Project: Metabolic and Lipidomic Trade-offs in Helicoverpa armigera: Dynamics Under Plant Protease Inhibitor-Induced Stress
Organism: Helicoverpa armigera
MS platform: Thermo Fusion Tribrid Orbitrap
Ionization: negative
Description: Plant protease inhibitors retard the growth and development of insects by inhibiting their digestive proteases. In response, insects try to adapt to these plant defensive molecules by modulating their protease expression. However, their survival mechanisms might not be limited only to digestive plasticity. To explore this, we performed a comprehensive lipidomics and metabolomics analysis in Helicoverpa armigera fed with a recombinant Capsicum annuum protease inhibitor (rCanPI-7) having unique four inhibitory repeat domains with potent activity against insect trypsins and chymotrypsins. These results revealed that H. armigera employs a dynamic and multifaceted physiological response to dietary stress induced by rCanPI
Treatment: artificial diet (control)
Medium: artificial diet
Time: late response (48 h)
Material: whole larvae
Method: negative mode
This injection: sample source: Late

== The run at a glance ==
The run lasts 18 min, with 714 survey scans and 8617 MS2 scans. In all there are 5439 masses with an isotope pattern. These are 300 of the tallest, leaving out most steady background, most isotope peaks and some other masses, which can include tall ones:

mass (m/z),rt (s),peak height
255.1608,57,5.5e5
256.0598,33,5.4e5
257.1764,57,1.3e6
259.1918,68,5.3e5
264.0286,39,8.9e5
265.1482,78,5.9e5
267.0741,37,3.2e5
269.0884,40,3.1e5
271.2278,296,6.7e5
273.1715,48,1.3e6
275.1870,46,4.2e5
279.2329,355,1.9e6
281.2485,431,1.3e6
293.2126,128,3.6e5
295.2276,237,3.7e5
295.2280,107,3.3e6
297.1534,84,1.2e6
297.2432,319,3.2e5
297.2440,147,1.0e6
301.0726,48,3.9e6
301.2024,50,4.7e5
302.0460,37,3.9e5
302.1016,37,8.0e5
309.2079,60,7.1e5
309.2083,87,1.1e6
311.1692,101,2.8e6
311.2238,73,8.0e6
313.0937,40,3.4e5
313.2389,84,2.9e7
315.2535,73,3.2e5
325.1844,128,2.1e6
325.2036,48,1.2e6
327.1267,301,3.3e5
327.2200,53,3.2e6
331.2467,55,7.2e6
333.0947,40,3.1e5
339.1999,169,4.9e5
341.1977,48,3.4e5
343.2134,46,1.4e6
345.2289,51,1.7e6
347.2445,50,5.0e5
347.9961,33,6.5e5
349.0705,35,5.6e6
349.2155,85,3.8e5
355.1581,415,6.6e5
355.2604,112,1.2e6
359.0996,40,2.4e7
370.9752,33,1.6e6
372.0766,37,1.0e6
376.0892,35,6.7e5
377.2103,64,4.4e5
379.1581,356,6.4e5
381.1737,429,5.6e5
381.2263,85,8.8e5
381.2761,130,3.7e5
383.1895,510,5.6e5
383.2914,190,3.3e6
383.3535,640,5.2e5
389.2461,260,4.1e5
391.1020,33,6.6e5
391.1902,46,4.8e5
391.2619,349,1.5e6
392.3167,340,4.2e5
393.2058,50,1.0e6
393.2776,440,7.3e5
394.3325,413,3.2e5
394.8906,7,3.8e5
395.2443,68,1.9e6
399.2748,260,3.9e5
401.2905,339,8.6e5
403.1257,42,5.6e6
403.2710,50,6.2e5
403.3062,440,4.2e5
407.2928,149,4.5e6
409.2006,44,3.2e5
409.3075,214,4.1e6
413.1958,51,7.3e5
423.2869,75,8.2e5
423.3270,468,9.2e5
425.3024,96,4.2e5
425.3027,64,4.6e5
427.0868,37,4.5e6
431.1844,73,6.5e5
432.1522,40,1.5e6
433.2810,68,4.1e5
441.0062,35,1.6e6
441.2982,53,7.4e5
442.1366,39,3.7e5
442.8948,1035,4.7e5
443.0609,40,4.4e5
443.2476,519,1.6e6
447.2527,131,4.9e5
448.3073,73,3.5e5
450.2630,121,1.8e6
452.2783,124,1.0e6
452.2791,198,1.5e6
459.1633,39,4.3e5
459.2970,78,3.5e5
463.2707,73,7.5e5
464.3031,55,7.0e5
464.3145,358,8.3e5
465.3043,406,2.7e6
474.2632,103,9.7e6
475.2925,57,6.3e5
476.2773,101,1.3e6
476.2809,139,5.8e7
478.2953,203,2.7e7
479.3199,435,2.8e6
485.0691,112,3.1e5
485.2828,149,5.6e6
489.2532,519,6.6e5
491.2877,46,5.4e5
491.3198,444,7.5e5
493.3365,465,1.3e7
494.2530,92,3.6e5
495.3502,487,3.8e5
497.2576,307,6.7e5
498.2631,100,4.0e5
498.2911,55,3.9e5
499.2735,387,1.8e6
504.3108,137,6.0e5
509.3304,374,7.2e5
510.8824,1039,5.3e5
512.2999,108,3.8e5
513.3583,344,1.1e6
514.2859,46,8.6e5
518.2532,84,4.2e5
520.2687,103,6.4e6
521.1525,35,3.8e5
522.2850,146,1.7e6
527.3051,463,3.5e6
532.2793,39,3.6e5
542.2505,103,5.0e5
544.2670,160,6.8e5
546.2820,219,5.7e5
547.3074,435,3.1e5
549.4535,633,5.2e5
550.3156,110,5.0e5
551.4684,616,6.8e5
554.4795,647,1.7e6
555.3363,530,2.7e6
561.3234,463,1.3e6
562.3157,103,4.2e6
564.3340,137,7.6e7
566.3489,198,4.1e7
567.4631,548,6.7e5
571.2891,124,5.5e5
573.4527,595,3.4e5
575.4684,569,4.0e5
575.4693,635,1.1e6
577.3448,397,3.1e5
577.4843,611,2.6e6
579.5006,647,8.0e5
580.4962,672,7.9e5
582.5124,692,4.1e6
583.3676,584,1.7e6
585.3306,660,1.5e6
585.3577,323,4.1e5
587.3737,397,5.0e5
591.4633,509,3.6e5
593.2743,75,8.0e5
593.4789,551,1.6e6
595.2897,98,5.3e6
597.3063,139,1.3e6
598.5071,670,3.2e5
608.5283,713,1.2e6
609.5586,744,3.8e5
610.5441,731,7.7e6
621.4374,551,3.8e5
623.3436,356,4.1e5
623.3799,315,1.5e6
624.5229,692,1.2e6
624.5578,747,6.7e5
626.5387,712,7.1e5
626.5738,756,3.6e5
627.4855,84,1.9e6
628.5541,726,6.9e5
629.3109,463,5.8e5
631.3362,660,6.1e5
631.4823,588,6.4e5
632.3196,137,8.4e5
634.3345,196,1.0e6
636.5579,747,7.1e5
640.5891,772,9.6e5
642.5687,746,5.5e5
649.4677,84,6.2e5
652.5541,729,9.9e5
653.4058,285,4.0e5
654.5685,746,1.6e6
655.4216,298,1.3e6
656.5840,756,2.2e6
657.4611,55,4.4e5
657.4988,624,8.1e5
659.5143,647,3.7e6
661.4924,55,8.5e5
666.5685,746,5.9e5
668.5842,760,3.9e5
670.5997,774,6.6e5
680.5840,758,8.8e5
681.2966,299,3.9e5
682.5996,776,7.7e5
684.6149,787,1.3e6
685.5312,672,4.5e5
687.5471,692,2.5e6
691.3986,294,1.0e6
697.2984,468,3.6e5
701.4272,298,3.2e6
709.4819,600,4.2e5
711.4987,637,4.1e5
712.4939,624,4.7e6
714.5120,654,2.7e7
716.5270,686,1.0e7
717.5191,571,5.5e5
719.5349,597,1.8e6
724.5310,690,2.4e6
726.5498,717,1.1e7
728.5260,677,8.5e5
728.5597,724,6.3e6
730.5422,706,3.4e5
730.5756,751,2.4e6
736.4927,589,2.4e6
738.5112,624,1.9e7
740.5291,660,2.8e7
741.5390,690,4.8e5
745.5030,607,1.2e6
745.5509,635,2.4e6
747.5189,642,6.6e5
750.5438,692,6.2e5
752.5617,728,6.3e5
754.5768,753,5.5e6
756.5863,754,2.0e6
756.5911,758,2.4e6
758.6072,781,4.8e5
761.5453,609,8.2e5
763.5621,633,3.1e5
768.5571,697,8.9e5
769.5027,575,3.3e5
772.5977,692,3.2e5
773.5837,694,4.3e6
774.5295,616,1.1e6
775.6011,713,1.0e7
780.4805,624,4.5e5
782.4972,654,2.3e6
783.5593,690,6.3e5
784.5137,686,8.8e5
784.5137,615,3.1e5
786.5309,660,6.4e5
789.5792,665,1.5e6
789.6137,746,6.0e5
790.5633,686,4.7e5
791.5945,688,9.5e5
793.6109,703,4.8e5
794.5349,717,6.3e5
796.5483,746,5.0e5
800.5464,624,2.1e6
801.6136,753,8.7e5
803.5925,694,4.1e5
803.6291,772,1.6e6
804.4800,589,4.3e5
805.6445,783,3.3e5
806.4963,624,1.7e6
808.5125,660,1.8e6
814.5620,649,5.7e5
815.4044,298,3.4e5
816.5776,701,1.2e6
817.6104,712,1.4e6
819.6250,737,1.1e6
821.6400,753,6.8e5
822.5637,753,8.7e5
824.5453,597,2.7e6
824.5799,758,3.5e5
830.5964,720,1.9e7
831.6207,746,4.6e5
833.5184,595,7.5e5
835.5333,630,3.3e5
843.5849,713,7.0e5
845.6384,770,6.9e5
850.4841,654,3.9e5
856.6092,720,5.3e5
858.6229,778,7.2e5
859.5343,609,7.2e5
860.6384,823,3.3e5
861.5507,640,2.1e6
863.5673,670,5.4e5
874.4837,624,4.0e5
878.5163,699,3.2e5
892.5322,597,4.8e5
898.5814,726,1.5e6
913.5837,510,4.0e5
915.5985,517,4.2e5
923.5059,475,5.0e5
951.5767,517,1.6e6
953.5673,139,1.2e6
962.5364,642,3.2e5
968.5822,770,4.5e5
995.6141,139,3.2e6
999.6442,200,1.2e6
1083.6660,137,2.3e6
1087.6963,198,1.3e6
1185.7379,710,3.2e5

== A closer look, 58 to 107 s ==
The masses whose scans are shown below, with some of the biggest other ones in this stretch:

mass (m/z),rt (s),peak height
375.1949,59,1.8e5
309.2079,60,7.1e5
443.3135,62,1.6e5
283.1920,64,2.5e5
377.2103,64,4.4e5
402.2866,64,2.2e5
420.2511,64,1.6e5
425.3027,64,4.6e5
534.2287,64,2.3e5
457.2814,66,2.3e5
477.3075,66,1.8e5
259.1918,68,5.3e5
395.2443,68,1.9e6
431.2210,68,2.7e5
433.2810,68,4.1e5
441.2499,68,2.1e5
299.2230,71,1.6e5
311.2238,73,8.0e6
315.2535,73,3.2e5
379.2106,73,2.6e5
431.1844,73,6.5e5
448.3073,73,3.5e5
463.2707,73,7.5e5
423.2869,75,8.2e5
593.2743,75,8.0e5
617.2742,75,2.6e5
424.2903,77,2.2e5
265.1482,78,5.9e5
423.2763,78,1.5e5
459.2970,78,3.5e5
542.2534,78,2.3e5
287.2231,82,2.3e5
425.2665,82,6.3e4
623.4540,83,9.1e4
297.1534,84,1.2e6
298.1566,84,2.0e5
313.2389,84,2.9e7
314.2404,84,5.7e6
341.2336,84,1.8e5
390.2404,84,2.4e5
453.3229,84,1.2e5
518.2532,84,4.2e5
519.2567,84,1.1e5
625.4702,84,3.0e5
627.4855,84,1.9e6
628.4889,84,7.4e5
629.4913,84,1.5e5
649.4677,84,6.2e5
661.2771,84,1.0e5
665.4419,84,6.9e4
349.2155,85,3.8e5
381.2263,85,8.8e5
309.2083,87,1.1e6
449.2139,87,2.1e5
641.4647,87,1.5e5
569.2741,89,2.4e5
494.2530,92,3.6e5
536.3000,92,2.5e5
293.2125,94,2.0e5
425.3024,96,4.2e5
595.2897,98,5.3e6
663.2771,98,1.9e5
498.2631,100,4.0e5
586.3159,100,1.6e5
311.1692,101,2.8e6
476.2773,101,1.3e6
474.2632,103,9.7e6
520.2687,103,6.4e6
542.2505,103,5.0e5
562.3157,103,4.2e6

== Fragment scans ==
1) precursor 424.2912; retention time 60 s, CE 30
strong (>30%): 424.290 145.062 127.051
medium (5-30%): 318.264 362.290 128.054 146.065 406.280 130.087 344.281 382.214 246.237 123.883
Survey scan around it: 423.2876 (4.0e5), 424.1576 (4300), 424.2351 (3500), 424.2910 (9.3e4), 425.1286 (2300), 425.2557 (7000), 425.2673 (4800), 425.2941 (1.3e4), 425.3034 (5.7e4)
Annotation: C23H39N2O5-; most likely C23H40N2O5 as [M-H]-. No structure assigned. (p = 0.92) Class: Carboxylic acids and derivatives. The selected precursor is its M+1 isotope peak.

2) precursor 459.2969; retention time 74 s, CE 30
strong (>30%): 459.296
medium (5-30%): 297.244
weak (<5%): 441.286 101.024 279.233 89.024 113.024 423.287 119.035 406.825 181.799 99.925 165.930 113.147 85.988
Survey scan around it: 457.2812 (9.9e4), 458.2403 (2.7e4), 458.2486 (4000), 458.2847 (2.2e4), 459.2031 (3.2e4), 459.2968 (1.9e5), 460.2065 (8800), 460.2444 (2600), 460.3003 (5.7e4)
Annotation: C24H43O8-; most likely C24H44O8 as [M-H]-. No structure assigned. (p = 0.98).
Peak assignments:
  m/z 459.296 precursor
  m/z 441.286 C24H41O7- (loss of H2O)
  m/z 297.244 C18H33O3-
  m/z 279.233 C18H31O2-
  m/z 119.035 C4H7O4-
  m/z 113.024 C5H5O3-
  m/z 101.024 C4H5O3-
  m/z 89.024 C3H5O3-
Possible structures for C24H44O8 [M-H]- (probability):
  13% 17-hydroxyoctadec-9-enoic acid 17-O-glucoside, CC(CCCCCCC=CCCCCCCCC(=O)O)OC1OC(CO)C(O)C(O)C1O
  8% 18-hydroxyoctadec-9-enoic acid 18-O-glucoside, O=C(O)CCCCCCCC=CCCCCCCCCOC1OC(CO)C(O)C(O)C1O
  6% CCCCCCC(CC=CCCCCCCCC(=O)O)OC1OC(CO)C(O)C(O)C1O (in silico)
  73% other

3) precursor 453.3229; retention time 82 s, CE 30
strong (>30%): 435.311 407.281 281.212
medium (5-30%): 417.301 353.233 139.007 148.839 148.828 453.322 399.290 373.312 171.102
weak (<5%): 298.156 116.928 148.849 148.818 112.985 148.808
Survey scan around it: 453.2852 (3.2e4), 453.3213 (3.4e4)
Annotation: C26H45O6-; most likely C26H46O6 as [M-H]-. No structure assigned. (p = 0.95).
Peak assignments:
  m/z 453.322 precursor
  m/z 435.311 C26H43O5- (loss of H2O)
  m/z 417.301 C26H41O4- (loss of 2 H2O)
  m/z 407.281 C24H39O5- (loss of C2H6O)
  m/z 399.290 C26H39O3- (loss of 3 H2O)
  m/z 373.312 C25H41O2- (loss of CH4O4)
  m/z 353.233 C20H33O5-
  m/z 281.212 C17H29O3-
  m/z 171.102 C9H15O3-

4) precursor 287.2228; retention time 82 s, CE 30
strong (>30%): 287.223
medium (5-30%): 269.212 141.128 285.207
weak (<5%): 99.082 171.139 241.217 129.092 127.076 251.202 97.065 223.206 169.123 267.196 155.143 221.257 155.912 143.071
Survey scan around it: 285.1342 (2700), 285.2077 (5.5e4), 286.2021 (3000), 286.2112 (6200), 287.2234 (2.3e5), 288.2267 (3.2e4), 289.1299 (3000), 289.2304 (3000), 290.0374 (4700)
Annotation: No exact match. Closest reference: 9,10-Dihydroxystearic acid, CCCCCCCCC(O)C(O)CCCCCCCC(=O)O ([M-H]- 315.2541), shifted by -28.0313 (-C2H4). (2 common, 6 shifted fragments) That gives C16H32O4 ([M-H]-). The scaffold is a hypothesis.
Peak assignments:
  m/z 287.223 precursor
  m/z 269.212 C16H29O3- (loss of H2O)
  m/z 251.202 C16H27O2- (loss of 2 H2O)
  m/z 171.139 C10H19O2-
  m/z 143.071 C7H11O3-
  m/z 141.128 C9H17O-
  m/z 127.076 C7H11O2-
  m/z 99.082 C6H11O-

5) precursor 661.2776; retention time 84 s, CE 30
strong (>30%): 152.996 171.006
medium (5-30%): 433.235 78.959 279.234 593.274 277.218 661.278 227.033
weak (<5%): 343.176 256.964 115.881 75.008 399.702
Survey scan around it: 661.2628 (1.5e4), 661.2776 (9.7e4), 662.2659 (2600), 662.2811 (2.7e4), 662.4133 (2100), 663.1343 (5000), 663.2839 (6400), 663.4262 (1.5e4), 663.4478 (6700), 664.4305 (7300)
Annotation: Tentative formulas, best first: C34H46O11P- 0.37. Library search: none.

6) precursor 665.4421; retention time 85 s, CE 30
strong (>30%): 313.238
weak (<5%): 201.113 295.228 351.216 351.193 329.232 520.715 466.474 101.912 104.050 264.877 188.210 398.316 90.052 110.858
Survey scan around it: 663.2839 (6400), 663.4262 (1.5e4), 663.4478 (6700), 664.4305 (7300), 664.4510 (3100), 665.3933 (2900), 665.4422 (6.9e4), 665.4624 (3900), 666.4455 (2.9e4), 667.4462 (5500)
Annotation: Tentative formulas, best first: C36H61N2O9- 0.12. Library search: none.

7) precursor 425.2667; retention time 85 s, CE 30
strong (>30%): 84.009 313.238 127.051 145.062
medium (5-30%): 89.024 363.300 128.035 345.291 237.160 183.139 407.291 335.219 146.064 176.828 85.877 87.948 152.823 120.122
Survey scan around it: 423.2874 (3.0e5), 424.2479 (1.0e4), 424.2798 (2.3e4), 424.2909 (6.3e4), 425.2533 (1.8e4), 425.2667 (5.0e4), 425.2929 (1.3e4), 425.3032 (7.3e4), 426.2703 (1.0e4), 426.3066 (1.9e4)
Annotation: Best ion formula, uncertain: C22H37N2O6-. (p = 0.51) The spectrum may be mixed.
Peak assignments:
  m/z 335.219 C15H31N2O6- (loss of C7H6)
  m/z 313.238 C18H33O4-
  m/z 237.160 C13H21N2O2-
  m/z 183.139 C11H19O2-
  m/z 145.062 C5H9N2O3-
  m/z 128.035 C5H6NO3-
  m/z 127.051 C5H7N2O2-
  m/z 89.024 C3H5O3-
  m/z 84.009 C3H2NO2-

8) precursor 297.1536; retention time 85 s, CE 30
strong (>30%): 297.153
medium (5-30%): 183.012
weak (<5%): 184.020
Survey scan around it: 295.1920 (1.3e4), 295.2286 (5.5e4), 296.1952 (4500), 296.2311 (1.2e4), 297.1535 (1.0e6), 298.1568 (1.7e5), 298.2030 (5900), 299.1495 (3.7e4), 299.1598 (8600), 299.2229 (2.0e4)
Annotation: C16H25O3S-; most likely C16H26O3S as [M-H]-. No structure assigned. (p = 1.00). Class: Benzene and substituted derivatives.
Peak assignments:
  m/z 297.153 precursor
  m/z 184.020 C8H8O3S-•
  m/z 183.012 C8H7O3S-
Possible structures for C16H26O3S [M-H]- (probability):
  18% 4-decan-2-ylbenzenesulfonic acid, CCCCCCCCC(C)c1ccc(S(=O)(=O)O)cc1
  7% 4-decan-3-ylbenzenesulfonic acid, CCCCCCCC(CC)c1ccc(S(=O)(=O)O)cc1
  5% C10-LAS, CCCCCCC(CCC)c1ccc(S(=O)(=O)O)cc1
  3% 4-decan-5-ylbenzenesulfonic acid, CCCCCC(CCCC)c1ccc(S(=O)(=O)O)cc1
  67% other

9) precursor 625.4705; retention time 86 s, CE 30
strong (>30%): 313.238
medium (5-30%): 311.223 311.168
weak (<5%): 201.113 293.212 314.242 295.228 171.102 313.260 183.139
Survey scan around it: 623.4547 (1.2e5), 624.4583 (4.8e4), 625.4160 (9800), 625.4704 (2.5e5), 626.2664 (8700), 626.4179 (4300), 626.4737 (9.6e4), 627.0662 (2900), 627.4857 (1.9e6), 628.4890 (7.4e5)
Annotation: Tentative formulas, best first: C37H61N4O4- 0.13. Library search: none.

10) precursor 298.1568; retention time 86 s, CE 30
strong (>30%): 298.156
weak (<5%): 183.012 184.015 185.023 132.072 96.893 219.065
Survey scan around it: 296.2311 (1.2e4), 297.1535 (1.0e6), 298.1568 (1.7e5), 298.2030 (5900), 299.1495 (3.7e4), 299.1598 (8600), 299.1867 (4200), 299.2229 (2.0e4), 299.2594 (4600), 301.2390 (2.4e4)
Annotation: Ion formula C16H25O3S-; adduct and structure open. The selected precursor is its M+1 isotope peak.

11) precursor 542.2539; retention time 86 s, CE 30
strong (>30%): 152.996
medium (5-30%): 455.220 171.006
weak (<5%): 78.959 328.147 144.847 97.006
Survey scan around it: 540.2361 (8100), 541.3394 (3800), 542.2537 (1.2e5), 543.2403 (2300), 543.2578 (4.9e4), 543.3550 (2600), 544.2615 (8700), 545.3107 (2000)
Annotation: Tentatively the lipid LPS 20:5 (C26H42NO9P, [M-H]-). (p = 0.51).
Peak assignments:
  m/z 455.220 C23H36O7P- (loss of C3H5NO2)
  m/z 171.006 C3H8O6P-
  m/z 152.996 C3H6O5P-

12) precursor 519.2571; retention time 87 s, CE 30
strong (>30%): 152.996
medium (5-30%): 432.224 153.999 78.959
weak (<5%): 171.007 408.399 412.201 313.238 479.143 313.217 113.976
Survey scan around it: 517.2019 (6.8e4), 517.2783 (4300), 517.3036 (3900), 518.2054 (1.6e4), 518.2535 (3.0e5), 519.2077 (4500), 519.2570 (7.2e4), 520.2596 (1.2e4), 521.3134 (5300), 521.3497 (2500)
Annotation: Likely the lipid LPS 18:3 (C24H42NO9P, [M-H]-). The selected precursor is its M+1 isotope peak. (p = 0.89)

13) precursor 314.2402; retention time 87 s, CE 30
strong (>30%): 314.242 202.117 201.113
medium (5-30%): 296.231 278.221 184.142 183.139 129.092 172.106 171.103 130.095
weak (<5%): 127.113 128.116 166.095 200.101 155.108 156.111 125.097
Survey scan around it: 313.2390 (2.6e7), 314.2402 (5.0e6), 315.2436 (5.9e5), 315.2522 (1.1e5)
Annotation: Best ion formula, uncertain: C18H33O4-. The selected precursor is its M+1 isotope peak.

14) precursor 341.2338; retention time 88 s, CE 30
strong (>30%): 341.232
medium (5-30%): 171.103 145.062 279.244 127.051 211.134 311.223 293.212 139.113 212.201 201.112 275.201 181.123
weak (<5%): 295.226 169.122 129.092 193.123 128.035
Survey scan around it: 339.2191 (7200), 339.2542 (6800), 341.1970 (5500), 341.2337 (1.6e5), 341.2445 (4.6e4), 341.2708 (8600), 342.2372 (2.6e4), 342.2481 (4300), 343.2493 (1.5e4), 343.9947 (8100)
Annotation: Best ion formula, uncertain: C19H33O5-. (p = 0.66).
Peak assignments:
  m/z 341.232 precursor
  m/z 311.223 C18H31O4- (loss of CH2O)
  m/z 295.226 C18H31O3- (loss of CH2O2)
  m/z 293.212 C18H29O3- (loss of CH4O2)
  m/z 275.201 C18H27O2-
  m/z 211.134 C12H19O3-
  m/z 201.112 C10H17O4-
  m/z 193.123 C12H17O2-
  m/z 181.123 C11H17O2-
  m/z 171.103 C9H15O3-
  m/z 169.122 C10H17O2-
  m/z 139.113 C9H15O-
  m/z 129.092 C7H13O2-

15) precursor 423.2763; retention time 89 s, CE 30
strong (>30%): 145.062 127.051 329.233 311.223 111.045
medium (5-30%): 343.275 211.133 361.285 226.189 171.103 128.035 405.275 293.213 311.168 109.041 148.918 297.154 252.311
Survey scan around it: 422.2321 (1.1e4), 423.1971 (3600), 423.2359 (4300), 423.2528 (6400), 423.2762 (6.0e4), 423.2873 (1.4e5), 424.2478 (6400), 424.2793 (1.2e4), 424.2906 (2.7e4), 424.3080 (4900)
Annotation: Best ion formula, uncertain: C24H39O6-. A better scan would help confirm this. Much of the strong signal is not assigned to this ion. The spectrum may be mixed.

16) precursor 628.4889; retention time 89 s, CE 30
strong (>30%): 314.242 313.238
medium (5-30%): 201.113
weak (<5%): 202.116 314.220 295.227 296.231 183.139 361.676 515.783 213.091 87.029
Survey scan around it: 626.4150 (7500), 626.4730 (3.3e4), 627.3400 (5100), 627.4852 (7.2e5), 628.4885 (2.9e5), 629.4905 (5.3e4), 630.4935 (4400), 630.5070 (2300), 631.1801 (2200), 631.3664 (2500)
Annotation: Ion formula C36H67O8-; adduct and structure open. The selected precursor is its M+1 isotope peak.

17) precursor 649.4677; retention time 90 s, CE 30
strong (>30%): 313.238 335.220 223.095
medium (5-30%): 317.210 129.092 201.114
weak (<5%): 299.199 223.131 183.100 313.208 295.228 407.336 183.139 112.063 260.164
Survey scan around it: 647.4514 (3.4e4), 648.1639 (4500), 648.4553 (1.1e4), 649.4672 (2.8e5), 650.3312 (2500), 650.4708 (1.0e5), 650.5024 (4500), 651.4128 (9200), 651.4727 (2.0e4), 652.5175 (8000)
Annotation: Ion formula C36H66NaO8-; adduct and structure open. Another ion of the same compound would help confirm this. (p = 0.97).
Peak assignments:
  m/z 335.220 C18H32NaO4-
  m/z 317.210 C18H30NaO3-
  m/z 313.238 C18H33O4-
  m/z 299.199 C18H28NaO2-
  m/z 223.095 C10H16NaO4-
  m/z 201.114 C10H17O4-
  m/z 129.092 C7H13O2-

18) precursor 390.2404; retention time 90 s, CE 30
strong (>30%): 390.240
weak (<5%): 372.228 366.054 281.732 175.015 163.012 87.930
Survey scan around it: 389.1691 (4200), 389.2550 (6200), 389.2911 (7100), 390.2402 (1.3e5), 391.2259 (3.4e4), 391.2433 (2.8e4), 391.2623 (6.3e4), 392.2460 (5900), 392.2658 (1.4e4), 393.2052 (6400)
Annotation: Best ion formula, uncertain: C21H32N3O4-. A better scan would help confirm this.

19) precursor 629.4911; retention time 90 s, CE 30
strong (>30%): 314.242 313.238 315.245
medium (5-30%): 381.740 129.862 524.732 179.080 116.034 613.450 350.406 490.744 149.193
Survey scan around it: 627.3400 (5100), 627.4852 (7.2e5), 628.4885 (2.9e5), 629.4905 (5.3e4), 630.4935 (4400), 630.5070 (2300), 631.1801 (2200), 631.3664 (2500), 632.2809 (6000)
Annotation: Best ion formula, uncertain: C36H67O8-. The selected precursor is its M+2 isotope peak.

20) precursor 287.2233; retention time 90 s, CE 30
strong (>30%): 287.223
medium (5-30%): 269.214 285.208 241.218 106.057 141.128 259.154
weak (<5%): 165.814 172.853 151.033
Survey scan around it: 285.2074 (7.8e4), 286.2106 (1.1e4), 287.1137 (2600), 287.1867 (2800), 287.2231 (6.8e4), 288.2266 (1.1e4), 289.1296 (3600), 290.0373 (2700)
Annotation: Ion formula C16H31O4-; adduct and structure open.

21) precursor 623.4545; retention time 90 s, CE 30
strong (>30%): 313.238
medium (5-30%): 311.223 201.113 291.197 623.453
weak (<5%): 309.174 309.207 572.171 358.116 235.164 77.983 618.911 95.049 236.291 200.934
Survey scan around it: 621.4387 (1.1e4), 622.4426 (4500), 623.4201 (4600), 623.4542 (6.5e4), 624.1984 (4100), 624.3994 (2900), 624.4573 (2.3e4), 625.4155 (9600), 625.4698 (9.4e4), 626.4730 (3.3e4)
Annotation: Best ion formula, uncertain: C36H63O8-. (p = 0.90). Class: Fatty Acyls.
Peak assignments:
  m/z 623.453 precursor
  m/z 313.238 C18H33O4-
  m/z 311.223 C18H31O4-
  m/z 309.207 C18H29O4-
  m/z 291.197 C18H27O3-
  m/z 201.113 C10H17O4-

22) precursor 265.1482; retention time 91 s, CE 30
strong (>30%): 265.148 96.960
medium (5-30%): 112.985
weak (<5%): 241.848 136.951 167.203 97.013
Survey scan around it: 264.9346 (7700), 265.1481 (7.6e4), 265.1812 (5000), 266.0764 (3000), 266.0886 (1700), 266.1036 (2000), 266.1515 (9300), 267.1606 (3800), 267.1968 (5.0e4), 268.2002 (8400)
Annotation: [M-H]- of C12H26O4S; a weak lead is Dodecyl sulfate, CCCCCCCCCCCCOS(=O)(=O)O or something close to it. (p = 0.52).
Peak assignments:
  m/z 265.148 precursor
  m/z 96.960 HO4S-

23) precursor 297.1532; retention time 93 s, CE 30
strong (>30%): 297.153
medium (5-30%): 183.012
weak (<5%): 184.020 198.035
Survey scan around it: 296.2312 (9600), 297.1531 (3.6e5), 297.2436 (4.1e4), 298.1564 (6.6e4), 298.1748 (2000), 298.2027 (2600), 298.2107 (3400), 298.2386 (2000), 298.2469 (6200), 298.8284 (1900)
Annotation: C16H25O3S-; most likely C16H26O3S as [M-H]-. No structure assigned. (p = 0.99).
Peak assignments:
  m/z 297.153 precursor
  m/z 198.035 C9H10O3S-•
  m/z 184.020 C8H8O3S-•
  m/z 183.012 C8H7O3S-
Possible structures for C16H26O3S [M-H]- (probability):
  19% 4-decan-3-ylbenzenesulfonic acid, CCCCCCCC(CC)c1ccc(S(=O)(=O)O)cc1
  7% 4-decan-2-ylbenzenesulfonic acid, CCCCCCCCC(C)c1ccc(S(=O)(=O)O)cc1
  5% 4-decylbenzenesulfonic acid, CCCCCCCCCCc1ccc(S(=O)(=O)O)cc1
  4% 4-decan-5-ylbenzenesulfonic acid, CCCCCC(CCCC)c1ccc(S(=O)(=O)O)cc1
  4% C10-LAS, CCCCCCC(CCC)c1ccc(S(=O)(=O)O)cc1
  61% other

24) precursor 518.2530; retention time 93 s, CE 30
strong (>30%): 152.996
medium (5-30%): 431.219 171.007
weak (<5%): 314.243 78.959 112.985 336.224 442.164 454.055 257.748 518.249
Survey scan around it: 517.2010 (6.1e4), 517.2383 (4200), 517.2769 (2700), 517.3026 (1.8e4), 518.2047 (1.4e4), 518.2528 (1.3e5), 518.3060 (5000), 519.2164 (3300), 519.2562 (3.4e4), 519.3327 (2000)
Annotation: Ion formula C24H41NO9P-; adduct and structure open. (p = 1.00).
Peak assignments:
  m/z 518.249 precursor
  m/z 431.219 C21H36O7P- (loss of C3H5NO2)
  m/z 171.007 C3H8O6P-
  m/z 152.996 C3H6O5P-
  m/z 78.959 O3P-

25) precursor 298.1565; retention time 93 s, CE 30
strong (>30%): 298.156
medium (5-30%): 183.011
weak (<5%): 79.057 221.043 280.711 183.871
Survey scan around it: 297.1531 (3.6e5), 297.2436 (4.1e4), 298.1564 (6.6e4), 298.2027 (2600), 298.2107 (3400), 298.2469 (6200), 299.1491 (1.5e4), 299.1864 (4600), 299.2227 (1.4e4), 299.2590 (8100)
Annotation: Ion formula C16H25O3S-; adduct and structure open. The selected precursor is its M+1 isotope peak.

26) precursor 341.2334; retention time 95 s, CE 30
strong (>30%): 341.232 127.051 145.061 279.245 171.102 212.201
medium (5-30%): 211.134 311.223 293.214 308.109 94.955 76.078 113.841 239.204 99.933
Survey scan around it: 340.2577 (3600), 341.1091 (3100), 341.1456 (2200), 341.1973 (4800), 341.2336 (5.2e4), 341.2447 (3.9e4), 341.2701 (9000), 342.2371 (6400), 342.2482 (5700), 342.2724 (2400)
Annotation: Ion formula C19H33O5-; adduct and structure open. Another ion of the same compound would help confirm this. Much of the strong signal is not assigned to this ion. The spectrum may be mixed.

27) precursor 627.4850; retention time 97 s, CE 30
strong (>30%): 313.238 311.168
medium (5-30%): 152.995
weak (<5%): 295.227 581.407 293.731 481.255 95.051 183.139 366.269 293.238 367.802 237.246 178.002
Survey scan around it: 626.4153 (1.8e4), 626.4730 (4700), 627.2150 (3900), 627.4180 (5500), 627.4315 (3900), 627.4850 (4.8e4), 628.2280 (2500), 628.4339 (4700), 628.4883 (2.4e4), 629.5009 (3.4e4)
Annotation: Ion formula C36H67O8-; adduct and structure open. (p = 0.97). Class: Fatty Acyls. Another ion of the same compound would help confirm this.
Peak assignments:
  m/z 313.238 C18H33O4-
  m/z 295.227 C18H31O3-

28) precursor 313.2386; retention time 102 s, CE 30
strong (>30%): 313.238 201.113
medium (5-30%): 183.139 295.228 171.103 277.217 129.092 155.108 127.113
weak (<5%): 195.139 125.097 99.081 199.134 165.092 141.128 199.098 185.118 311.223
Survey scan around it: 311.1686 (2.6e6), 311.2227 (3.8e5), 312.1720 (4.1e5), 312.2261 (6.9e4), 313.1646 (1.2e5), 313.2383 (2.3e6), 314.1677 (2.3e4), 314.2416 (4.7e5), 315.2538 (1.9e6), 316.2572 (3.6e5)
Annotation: Ion formula C18H33O4-; adduct and structure open. Possibly formed in the source. (p = 1.00).
Peak assignments:
  m/z 313.238 precursor
  m/z 295.228 C18H31O3- (loss of H2O)
  m/z 277.217 C18H29O2- (loss of 2 H2O)
  m/z 201.113 C10H17O4-
  m/z 199.134 C11H19O3-
  m/z 195.139 C12H19O2-
  m/z 183.139 C11H19O2-
  m/z 171.103 C9H15O3-
  m/z 155.108 C9H15O2-
  m/z 129.092 C7H13O2-
  m/z 127.113 C8H15O-
  m/z 125.097 C8H13O-
  m/z 99.081 C6H11O-

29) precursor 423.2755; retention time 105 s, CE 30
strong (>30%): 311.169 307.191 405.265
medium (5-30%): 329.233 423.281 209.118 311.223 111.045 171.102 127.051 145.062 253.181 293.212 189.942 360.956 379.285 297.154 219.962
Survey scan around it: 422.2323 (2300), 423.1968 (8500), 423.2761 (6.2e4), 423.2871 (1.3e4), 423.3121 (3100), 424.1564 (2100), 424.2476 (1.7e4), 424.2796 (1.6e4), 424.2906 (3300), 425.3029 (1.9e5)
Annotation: C24H39O6-; most likely C24H40O6 as [M-H]-. No structure assigned. (p = 0.79).
Peak assignments:
  m/z 405.265 C24H37O5- (loss of H2O)
  m/z 379.285 C23H39O4- (loss of CO2)
  m/z 329.233 C18H33O5- (loss of C6H6O)
  m/z 311.223 C18H31O4-
  m/z 307.191 C18H27O4-
  m/z 293.212 C18H29O3-
  m/z 253.181 C15H25O3-
  m/z 209.118 C12H17O3-
  m/z 171.102 C9H15O3-
  m/z 111.045 C6H7O2-

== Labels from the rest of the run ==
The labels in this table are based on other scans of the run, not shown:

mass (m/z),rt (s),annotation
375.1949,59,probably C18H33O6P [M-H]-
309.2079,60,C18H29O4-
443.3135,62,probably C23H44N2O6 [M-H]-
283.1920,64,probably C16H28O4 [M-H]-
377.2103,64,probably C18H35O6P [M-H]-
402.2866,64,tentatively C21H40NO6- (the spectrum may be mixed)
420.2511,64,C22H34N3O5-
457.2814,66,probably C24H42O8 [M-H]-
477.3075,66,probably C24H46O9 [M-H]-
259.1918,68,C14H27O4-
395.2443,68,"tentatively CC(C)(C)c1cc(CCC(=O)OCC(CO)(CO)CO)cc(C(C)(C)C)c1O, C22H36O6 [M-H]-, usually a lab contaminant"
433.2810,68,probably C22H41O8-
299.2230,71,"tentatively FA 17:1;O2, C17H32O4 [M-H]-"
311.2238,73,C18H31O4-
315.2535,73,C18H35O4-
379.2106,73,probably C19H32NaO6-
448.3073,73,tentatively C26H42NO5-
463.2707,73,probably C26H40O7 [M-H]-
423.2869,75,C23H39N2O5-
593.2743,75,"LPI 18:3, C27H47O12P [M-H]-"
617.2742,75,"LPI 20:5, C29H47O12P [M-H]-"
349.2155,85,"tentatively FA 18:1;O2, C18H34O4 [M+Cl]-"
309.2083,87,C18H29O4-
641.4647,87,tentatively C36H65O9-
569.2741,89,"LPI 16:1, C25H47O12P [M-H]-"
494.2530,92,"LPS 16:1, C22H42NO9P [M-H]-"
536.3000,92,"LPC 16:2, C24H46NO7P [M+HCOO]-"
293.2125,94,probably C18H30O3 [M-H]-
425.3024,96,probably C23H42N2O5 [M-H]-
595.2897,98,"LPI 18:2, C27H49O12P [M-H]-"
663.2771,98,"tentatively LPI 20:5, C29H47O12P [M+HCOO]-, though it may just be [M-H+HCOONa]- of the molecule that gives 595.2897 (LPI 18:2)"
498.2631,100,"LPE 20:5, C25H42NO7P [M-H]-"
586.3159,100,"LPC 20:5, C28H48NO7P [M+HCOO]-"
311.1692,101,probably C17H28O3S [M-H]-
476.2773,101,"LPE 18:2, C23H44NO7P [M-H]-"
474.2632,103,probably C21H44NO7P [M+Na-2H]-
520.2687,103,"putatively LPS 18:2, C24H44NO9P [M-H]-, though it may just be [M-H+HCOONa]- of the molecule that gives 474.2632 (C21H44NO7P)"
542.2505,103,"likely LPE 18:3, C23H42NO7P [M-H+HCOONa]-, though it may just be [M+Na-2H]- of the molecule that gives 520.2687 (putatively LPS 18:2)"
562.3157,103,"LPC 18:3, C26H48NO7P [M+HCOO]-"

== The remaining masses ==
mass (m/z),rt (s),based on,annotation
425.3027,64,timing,probably [M-H-H2O]- of the molecule that gives 443.3135 (C23H44N2O6)
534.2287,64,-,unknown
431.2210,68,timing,"probably [M+Cl]- of the molecule that gives 395.2443 (C22H36O6), usually a lab contaminant"
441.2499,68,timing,"probably [M+HCOO]- of the molecule that gives 395.2443 (C22H36O6), usually a lab contaminant"
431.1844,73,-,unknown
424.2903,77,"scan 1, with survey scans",probably an isotope peak of 423.2869
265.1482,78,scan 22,"tentatively Dodecyl sulfate or an isomer, C12H26O4S [M-H]-, usually a lab contaminant"
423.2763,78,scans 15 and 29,probably C24H40O6 [M-H]-
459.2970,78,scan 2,probably C24H44O8 [M-H]-
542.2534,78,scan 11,"tentatively LPS 20:5, C26H42NO9P [M-H]-"
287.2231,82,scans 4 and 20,probably C16H32O4 [M-H]-
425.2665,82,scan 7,tentatively C22H37N2O6- (the spectrum may be mixed)
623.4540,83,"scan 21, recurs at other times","tentatively C36H63O8- (perhaps background, or a peak's tail)"
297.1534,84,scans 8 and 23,probably C16H26O3S [M-H]-
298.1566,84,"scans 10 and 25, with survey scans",probably an isotope peak of 297.1534
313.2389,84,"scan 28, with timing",probably [M-H]- of the molecule that gives 349.2155 (tentatively FA 18:1;O2)
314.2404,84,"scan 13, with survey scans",probably an isotope peak of 313.2389
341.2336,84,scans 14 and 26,tentatively C19H33O5-
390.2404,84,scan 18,tentatively C21H32N3O4-
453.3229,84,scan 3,probably C26H46O6 [M-H]-
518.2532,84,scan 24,C24H41NO9P-
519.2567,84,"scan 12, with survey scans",probably an isotope peak of 518.2532
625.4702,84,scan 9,unknown
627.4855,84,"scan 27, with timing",probably [2M-H]- of the molecule that gives 349.2155 (tentatively FA 18:1;O2)
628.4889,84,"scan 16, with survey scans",probably an isotope peak of 627.4855
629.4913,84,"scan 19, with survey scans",probably an isotope peak of 627.4855
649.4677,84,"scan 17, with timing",probably [2M+Na-2H]- of the molecule that gives 349.2155 (tentatively FA 18:1;O2)
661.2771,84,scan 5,unknown
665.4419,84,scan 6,unknown
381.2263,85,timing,probably [M-H+HCOONa]- of the molecule that gives 349.2155 (tentatively FA 18:1;O2)
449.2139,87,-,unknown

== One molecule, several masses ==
- At 62 s, 2 masses probably come from one molecule, C23H44N2O6: 443.3135 [M-H]- and 425.3027 [M-H-H2O]-.
- At 68 s, 3 masses probably come from one molecule, tentatively CC(C)(C)c1cc(CCC(=O)OCC(CO)(CO)CO)cc(C(C)(C)C)c1O (C22H36O6), usually a lab contaminant: 395.2443 [M-H]-, 441.2499 [M+HCOO]- and 431.2210 [M+Cl]-.
- At 85 s, 5 masses probably come from one molecule, tentatively FA 18:1;O2 (C18H34O4): 349.2155 [M+Cl]-, 313.2389 [M-H]-, 381.2263 [M-H+HCOONa]-, 627.4855 [2M-H]- and 649.4677 [2M+Na-2H]-.